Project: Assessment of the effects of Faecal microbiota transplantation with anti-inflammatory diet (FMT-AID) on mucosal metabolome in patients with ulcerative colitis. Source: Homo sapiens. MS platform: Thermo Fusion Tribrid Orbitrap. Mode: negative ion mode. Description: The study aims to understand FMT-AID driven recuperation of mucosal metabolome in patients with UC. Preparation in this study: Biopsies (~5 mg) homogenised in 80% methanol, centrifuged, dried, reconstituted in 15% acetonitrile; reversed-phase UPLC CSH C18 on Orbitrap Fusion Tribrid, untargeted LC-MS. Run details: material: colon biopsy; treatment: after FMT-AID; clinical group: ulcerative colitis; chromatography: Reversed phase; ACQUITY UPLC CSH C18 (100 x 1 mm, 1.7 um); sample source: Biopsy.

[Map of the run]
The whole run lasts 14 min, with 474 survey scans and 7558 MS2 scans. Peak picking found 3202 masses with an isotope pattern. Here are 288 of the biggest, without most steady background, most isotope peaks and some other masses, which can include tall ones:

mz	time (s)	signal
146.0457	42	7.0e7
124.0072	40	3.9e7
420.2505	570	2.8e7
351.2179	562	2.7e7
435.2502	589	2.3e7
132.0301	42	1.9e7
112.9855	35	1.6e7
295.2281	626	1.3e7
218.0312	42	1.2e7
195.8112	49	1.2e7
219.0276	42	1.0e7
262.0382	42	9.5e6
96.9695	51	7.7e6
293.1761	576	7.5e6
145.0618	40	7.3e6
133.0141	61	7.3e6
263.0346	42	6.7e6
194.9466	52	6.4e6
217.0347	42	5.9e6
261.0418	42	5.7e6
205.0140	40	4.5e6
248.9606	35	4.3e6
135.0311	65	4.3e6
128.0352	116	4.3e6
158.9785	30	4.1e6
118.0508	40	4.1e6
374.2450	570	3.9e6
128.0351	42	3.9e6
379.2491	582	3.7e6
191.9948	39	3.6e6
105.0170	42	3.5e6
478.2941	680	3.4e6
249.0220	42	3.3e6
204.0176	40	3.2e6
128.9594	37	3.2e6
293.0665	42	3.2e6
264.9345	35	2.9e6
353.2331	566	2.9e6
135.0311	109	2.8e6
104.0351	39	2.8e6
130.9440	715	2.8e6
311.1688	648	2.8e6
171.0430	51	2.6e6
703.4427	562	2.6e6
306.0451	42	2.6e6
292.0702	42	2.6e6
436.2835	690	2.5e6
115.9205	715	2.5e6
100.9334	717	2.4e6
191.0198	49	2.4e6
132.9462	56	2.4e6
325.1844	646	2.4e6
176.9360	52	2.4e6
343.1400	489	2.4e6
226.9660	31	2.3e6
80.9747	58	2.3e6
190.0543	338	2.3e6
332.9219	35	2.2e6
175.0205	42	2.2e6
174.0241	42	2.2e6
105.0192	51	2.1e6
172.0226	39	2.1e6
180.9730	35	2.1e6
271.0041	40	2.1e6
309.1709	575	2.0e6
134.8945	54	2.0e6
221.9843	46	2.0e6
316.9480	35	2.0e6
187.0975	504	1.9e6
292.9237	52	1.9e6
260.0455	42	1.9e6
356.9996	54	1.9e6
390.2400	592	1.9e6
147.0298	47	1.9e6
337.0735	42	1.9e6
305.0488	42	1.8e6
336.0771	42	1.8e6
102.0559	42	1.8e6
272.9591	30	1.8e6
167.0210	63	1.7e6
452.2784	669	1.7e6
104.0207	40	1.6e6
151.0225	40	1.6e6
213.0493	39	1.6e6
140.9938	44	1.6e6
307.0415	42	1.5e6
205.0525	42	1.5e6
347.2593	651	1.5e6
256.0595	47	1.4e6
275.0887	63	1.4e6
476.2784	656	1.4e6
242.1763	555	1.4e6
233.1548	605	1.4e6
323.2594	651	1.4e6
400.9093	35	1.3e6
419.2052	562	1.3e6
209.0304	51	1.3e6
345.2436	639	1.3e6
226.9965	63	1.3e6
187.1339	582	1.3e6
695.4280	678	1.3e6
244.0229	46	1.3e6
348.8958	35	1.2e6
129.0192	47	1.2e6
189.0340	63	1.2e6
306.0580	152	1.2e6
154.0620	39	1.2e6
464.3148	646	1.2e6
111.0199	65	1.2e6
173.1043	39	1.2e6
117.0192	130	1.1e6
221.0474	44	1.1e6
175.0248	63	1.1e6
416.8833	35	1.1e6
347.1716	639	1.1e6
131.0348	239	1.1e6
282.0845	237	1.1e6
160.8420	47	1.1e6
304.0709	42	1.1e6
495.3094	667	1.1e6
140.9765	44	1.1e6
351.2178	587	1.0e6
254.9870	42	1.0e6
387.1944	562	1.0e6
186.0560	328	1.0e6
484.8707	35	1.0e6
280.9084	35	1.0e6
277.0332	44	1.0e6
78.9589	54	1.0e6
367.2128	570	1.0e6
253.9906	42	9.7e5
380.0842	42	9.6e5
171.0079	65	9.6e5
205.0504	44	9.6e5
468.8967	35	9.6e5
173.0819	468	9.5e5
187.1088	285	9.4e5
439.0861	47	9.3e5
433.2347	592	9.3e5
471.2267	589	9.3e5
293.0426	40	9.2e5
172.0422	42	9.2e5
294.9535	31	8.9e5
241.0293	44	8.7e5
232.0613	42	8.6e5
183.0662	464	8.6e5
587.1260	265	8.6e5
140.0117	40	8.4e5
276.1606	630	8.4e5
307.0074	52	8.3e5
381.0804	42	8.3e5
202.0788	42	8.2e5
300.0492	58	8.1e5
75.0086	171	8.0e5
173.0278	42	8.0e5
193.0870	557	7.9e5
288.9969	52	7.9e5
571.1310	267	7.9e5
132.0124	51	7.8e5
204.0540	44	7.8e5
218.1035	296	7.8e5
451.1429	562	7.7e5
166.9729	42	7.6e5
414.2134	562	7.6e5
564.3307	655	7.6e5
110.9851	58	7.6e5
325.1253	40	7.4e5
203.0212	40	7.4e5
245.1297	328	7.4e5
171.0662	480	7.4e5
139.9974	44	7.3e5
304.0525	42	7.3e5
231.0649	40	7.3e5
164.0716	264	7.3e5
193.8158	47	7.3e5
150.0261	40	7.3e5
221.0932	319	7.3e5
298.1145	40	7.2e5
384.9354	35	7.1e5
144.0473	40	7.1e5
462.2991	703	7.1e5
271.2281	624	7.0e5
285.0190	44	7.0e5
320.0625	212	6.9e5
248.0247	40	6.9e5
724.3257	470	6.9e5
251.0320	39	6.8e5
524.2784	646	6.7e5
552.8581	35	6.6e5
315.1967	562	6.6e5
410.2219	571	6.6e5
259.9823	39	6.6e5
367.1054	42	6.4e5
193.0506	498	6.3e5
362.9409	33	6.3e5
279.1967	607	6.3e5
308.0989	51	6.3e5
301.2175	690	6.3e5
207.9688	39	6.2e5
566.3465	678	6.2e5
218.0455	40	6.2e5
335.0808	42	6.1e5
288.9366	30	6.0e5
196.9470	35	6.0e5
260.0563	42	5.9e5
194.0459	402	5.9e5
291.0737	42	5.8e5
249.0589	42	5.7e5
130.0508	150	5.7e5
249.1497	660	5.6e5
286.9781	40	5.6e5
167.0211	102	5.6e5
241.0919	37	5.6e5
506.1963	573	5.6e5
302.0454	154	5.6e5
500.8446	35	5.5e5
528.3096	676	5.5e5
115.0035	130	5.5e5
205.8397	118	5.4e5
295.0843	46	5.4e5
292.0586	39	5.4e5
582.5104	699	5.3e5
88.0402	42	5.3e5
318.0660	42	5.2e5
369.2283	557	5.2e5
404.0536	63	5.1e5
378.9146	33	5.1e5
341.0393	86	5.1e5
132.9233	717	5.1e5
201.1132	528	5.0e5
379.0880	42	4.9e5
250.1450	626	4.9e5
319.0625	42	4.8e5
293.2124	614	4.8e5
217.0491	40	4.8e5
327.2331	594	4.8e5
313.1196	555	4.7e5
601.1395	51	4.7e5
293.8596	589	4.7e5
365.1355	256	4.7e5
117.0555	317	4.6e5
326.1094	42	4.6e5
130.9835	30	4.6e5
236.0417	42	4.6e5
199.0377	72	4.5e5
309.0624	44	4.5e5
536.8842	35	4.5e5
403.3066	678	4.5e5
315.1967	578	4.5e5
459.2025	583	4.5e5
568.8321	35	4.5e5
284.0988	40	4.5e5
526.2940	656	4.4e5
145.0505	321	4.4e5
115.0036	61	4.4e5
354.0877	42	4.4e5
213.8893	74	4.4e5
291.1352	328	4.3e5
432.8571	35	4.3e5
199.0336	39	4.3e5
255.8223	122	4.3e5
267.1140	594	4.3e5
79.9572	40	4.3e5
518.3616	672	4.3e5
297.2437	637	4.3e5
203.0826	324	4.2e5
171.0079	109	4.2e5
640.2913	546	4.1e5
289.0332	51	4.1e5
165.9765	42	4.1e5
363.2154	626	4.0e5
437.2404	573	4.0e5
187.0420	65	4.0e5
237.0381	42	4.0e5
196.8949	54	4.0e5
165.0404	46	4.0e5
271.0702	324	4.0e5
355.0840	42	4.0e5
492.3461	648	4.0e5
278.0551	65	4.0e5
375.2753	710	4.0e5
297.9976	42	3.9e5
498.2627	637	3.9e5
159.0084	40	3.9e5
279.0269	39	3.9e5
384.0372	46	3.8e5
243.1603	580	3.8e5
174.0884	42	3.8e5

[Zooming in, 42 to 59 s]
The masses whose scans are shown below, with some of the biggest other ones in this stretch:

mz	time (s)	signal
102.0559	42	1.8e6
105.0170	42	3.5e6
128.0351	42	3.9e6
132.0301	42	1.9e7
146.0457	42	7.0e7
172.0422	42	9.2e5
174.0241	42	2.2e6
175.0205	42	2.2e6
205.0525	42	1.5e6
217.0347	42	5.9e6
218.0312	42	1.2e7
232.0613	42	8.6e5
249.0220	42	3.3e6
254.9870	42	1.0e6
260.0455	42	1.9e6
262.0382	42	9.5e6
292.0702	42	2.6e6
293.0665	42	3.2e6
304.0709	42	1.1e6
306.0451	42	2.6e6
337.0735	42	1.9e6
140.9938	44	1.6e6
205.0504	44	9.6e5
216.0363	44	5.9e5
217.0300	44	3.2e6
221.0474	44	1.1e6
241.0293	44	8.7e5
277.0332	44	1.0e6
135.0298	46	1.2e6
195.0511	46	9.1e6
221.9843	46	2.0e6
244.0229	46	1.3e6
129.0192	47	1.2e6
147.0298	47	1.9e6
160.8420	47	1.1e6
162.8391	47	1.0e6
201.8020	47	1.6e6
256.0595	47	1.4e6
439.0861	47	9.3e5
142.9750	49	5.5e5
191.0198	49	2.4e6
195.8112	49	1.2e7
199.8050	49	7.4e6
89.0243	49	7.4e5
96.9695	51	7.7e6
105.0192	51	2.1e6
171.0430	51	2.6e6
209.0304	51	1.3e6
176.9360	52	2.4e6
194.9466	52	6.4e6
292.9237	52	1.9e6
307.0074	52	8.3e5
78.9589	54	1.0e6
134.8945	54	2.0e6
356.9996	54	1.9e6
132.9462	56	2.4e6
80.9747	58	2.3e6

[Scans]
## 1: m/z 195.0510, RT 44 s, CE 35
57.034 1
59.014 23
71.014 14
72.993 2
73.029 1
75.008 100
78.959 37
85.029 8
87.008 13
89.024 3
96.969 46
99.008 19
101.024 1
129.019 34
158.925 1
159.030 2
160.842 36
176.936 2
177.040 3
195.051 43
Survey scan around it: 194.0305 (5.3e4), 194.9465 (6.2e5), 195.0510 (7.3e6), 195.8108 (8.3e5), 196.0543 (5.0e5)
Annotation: Ion formula C6H11O7-; adduct and structure open. Class: Organooxygen compounds.
Peak formulas, by exact mass: 195.051 C6H11O7- precursor; 129.019 C5H5O4-; 99.008 C4H3O3-; 87.008 C3H3O3-; 85.029 C4H5O2-; 75.008 C2H3O3-; 71.014 C3H3O2-; 59.014 C2H3O2-

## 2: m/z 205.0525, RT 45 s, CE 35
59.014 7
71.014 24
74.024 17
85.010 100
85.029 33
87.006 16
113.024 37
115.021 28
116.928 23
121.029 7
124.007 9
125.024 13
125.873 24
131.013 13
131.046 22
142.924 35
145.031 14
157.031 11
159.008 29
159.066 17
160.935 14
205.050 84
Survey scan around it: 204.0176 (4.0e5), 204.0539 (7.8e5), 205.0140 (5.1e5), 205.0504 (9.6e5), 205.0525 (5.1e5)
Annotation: Best ion formula, uncertain: C11H9O4-. Much of the strong signal is not assigned to this ion. The spectrum may be mixed.

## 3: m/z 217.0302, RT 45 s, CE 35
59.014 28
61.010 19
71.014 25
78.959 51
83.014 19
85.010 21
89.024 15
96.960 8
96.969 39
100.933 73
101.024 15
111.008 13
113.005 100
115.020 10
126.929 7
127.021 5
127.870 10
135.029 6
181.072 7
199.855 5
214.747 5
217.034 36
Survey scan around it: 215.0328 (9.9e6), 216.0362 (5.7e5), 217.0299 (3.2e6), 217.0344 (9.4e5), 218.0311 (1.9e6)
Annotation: Formula: undetermined. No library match.

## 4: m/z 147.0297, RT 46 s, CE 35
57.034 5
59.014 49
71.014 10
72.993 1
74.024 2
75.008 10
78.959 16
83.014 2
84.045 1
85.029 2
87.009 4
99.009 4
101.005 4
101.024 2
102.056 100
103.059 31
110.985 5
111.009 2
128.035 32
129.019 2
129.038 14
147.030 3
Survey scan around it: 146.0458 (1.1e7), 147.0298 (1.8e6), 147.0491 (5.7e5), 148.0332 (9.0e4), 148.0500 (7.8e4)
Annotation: Ion formula C5H7O5-; adduct and structure open. Much of the strong signal is not assigned to this ion.

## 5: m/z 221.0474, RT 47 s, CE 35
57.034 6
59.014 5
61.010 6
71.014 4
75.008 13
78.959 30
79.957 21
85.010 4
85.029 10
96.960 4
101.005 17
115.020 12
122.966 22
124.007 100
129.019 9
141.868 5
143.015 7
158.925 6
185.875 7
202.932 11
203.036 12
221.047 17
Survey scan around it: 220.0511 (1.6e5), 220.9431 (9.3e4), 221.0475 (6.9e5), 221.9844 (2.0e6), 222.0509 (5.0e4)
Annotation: Neutral losses: H2O to 203.036. Formula: undetermined. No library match.

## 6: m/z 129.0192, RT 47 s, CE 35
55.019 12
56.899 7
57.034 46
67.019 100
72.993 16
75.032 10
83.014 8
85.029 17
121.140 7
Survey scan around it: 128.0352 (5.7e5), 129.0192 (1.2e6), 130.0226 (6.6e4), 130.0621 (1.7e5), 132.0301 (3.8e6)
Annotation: Ion formula C5H5O4-; adduct and structure open.
Peak formulas, by exact mass: 85.029 C4H5O2- (loss of CO2); 83.014 C4H3O2- (loss of CH2O2); 72.993 C2HO3- (loss of C3H4O); 67.019 C4H3O- (loss of CH2O3); 57.034 C3H5O- (loss of C2O3); 55.019 C3H3O- (loss of C2H2O3)

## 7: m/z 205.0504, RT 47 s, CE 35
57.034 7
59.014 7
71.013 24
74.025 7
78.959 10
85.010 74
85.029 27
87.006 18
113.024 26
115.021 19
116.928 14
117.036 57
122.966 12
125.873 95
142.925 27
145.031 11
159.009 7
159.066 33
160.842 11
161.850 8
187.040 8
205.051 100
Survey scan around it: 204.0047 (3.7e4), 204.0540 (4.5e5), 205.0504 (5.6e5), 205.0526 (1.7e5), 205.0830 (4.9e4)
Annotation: Best ion formula, uncertain: C11H9O4-. This scan alone may not settle the call. Much of the strong signal is not assigned to this ion.

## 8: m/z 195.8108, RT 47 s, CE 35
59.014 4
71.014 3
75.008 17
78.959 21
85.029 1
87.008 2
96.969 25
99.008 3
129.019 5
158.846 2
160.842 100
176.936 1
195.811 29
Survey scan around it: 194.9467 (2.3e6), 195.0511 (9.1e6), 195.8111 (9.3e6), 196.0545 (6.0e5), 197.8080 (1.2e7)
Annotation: Reads as inorganic or metal-containing ion.

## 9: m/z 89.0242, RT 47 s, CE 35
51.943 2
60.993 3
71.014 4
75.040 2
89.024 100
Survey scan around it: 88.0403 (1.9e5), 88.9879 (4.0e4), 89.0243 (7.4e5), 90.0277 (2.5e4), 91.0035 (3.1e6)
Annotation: Ion C3H5O3-, likely [M-H]- of C3H6O3; structure open.
Peak formulas, by exact mass: 89.024 C3H5O3- precursor; 71.014 C3H3O2- (loss of H2O); 60.993 CHO3- (loss of C2H4)
Ranked candidates for C3H6O3 [M-H]-: 0.18 Dihydroxyacetone, O=C(CO)CO; 0.82 not listed

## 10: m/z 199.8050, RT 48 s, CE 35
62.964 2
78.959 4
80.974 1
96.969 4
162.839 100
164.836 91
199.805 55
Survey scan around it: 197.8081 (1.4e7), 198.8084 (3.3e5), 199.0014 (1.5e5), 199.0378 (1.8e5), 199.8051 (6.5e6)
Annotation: Reads as inorganic or metal-containing ion. This scan alone may not settle the call.

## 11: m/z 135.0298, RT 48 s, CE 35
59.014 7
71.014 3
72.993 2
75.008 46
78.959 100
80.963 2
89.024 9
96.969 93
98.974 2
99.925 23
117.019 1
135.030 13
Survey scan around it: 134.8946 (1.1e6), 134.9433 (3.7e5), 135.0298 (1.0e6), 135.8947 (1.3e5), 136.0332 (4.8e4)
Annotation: Best ion formula, uncertain: C4H7O5-. Much of the strong signal is not assigned to this ion. The spectrum may be mixed.

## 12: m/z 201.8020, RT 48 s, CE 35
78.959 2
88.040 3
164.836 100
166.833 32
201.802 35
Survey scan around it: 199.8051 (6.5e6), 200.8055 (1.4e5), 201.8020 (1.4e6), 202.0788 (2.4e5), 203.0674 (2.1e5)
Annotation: Reads as inorganic or metal-containing ion.

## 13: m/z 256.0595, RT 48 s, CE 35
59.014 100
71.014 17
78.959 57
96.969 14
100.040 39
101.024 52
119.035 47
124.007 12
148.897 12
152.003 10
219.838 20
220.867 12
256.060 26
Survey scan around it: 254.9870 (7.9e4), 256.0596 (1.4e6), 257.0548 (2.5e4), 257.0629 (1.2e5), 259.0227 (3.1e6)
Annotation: Tentatively N-acetylglucosamine, CC(=O)NC1C(O)OC(CO)C(O)C1O or a related isomer (C8H15NO6, [M+Cl]-). Class: Organooxygen compounds.
Peak formulas, by exact mass: 256.060 C8H15ClNO6- precursor; 119.035 C4H7O4-; 101.024 C4H5O3-; 100.040 C4H6NO2-; 96.969 CH2ClO3-; 78.959 CClO2-; 71.014 C3H3O2-; 59.014 C2H3O2-
Ranked candidates for C8H15NO6 [M+Cl]-: 0.18 N-acetylglucosamine, CC(=O)NC1C(O)OC(CO)C(O)C1O; 0.18 N-Acetyl-D-Mannosamine, CC(=O)NC(C=O)C(O)C(O)C(O)CO; 0.64 not listed

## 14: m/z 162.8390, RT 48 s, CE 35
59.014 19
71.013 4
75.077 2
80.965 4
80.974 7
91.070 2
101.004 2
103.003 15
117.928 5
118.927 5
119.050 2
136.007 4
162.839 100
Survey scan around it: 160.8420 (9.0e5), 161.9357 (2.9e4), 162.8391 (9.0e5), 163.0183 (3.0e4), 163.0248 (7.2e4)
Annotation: Formula: undetermined. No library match.

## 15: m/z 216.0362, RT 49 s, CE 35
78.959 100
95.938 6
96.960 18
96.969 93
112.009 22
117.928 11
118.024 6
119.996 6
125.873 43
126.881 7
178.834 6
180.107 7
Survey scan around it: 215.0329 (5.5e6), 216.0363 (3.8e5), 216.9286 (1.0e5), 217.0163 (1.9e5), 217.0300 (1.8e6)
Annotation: Reads as inorganic or metal-containing ion.

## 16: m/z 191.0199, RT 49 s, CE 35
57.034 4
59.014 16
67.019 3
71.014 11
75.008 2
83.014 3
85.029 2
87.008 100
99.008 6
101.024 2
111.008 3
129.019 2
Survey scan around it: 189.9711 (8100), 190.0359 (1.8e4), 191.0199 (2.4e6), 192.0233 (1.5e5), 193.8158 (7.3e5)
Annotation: Ion formula C6H7O7-; adduct and structure open.
Peak formulas, by exact mass: 99.008 C4H3O3- (loss of C2H4O4); 87.008 C3H3O3-; 71.014 C3H3O2-; 59.014 C2H3O2-

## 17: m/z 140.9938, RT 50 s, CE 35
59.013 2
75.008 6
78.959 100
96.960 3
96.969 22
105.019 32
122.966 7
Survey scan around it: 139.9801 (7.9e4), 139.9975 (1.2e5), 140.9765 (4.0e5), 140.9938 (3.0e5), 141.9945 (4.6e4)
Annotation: Formula: undetermined. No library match. The spectrum may be mixed.

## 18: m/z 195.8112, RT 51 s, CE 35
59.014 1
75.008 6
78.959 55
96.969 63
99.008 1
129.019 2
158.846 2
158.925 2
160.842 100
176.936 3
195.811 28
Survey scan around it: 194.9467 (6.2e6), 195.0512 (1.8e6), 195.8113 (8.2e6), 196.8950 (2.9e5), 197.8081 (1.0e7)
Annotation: Reads as inorganic or metal-containing ion.

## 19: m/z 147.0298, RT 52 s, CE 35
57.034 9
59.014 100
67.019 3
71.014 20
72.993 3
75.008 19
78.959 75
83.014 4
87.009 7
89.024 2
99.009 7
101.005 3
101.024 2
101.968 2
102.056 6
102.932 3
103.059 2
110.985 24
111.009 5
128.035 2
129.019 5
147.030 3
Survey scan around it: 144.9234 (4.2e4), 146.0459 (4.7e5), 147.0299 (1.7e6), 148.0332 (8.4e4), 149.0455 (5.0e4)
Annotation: Ion formula C5H7O5-; adduct and structure open.
Peak formulas, by exact mass: 147.030 C5H7O5- precursor; 129.019 C5H5O4- (loss of H2O); 111.009 C5H3O3- (loss of 2 H2O); 99.009 C4H3O3- (loss of CH4O2); 87.009 C3H3O3- (loss of C2H4O2); 75.008 C2H3O3- (loss of C3H4O2); 71.014 C3H3O2- (loss of C2H4O3); 59.014 C2H3O2- (loss of C3H4O3); 57.034 C3H5O- (loss of C2H2O4)

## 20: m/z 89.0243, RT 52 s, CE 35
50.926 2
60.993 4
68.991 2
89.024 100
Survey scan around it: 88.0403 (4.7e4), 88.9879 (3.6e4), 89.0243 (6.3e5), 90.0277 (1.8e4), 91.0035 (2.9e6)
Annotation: Ion formula C3H5O3-; adduct and structure open. This scan alone may not settle the call.

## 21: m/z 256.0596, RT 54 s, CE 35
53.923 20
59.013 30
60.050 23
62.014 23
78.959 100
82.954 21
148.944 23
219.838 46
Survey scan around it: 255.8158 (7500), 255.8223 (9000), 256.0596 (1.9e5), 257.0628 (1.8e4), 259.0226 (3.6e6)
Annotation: [M+Cl]- of C8H15NO6; probably N-acetylglucosamine, CC(=O)NC1C(O)OC(CO)C(O)C1O or a near isomer. This scan alone may not settle the call.
Peak formulas, by exact mass: 82.954 ClO3-; 78.959 CClO2-; 59.013 C2H3O2-
Ranked candidates for C8H15NO6 [M+Cl]-: 0.30 N-acetylglucosamine, CC(=O)NC1C(O)OC(CO)C(O)C1O; 0.70 not listed

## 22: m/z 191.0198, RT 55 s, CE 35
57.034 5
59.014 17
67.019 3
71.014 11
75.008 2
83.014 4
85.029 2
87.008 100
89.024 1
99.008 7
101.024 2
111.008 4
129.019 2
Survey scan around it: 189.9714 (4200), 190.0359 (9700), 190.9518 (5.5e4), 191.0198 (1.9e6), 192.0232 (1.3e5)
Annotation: Ion formula C6H7O7-; adduct and structure open.
Peak formulas, by exact mass: 99.008 C4H3O3- (loss of C2H4O4); 87.008 C3H3O3-; 83.014 C4H3O2-; 71.014 C3H3O2-; 59.014 C2H3O2-; 57.034 C3H5O-

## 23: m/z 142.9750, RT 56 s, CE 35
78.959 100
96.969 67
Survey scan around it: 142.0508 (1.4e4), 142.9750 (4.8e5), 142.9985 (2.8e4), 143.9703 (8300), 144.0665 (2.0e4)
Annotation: Best ion formula, uncertain: CH4O6P-.
Peak formulas, by exact mass: 96.969 H2O4P- (loss of CH2O2); 78.959 O3P- (loss of CH2O2 + H2O)

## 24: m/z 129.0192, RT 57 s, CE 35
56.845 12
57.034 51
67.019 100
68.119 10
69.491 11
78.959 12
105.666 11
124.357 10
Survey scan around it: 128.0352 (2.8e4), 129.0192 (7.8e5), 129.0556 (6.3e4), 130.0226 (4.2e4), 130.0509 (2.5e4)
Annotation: Ion formula C5H5O4-; adduct and structure open.
Peak formulas, by exact mass: 67.019 C4H3O- (loss of CH2O3); 57.034 C3H5O- (loss of C2O3)

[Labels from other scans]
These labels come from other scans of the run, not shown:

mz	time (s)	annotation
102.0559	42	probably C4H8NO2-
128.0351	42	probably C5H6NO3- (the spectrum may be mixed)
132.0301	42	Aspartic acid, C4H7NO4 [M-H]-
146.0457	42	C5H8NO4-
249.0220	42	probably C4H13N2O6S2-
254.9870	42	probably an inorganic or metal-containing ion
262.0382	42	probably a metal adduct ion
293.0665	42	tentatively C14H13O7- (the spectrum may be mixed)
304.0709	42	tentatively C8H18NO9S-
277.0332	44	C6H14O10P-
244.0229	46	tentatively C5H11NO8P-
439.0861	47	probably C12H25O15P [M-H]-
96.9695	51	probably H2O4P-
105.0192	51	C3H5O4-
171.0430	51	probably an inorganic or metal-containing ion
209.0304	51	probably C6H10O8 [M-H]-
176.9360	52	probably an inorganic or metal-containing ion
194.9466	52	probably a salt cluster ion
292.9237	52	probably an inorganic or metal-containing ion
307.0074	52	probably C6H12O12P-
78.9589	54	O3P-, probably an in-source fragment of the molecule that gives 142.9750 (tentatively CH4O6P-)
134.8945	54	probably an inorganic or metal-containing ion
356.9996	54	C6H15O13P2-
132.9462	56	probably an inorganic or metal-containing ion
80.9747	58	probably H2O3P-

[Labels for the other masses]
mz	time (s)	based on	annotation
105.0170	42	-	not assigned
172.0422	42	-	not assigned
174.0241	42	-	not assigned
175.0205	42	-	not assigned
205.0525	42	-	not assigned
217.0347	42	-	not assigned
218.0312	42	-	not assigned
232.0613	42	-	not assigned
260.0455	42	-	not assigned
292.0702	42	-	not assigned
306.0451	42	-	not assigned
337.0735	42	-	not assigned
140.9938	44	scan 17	not assigned
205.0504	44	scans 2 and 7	tentatively C11H9O4- (the spectrum may be mixed)
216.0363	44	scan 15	probably an inorganic or metal-containing ion
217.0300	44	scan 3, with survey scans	probably an isotope peak of 215.0329
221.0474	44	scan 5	not assigned
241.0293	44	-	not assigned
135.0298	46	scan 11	tentatively C4H7O5- (the spectrum may be mixed)
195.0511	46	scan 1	C6H11O7-
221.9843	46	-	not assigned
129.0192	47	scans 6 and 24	C5H5O4-
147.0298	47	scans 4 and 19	probably C5H7O5- (the spectrum may be mixed)
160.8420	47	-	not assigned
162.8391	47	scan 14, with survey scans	probably an isotope peak of 160.8420
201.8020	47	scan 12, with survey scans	probably an isotope peak of 199.8051
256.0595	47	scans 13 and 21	likely N-acetylglucosamine or an isomer, C8H15NO6 [M+Cl]-
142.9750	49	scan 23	tentatively CH4O6P-
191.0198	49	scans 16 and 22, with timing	probably [M-H-H2O]- of the molecule that gives 209.0304 (C6H10O8)
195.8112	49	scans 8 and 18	probably an inorganic or metal-containing ion
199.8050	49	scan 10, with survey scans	probably an isotope peak of 197.8081
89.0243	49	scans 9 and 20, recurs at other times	probably C3H6O3 [M-H]- (perhaps background, or a peak's tail)

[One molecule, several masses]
- At 51 s, 2 masses probably come from one molecule, C6H10O8: 209.0304 [M-H]- and 191.0198 [M-H-H2O]-.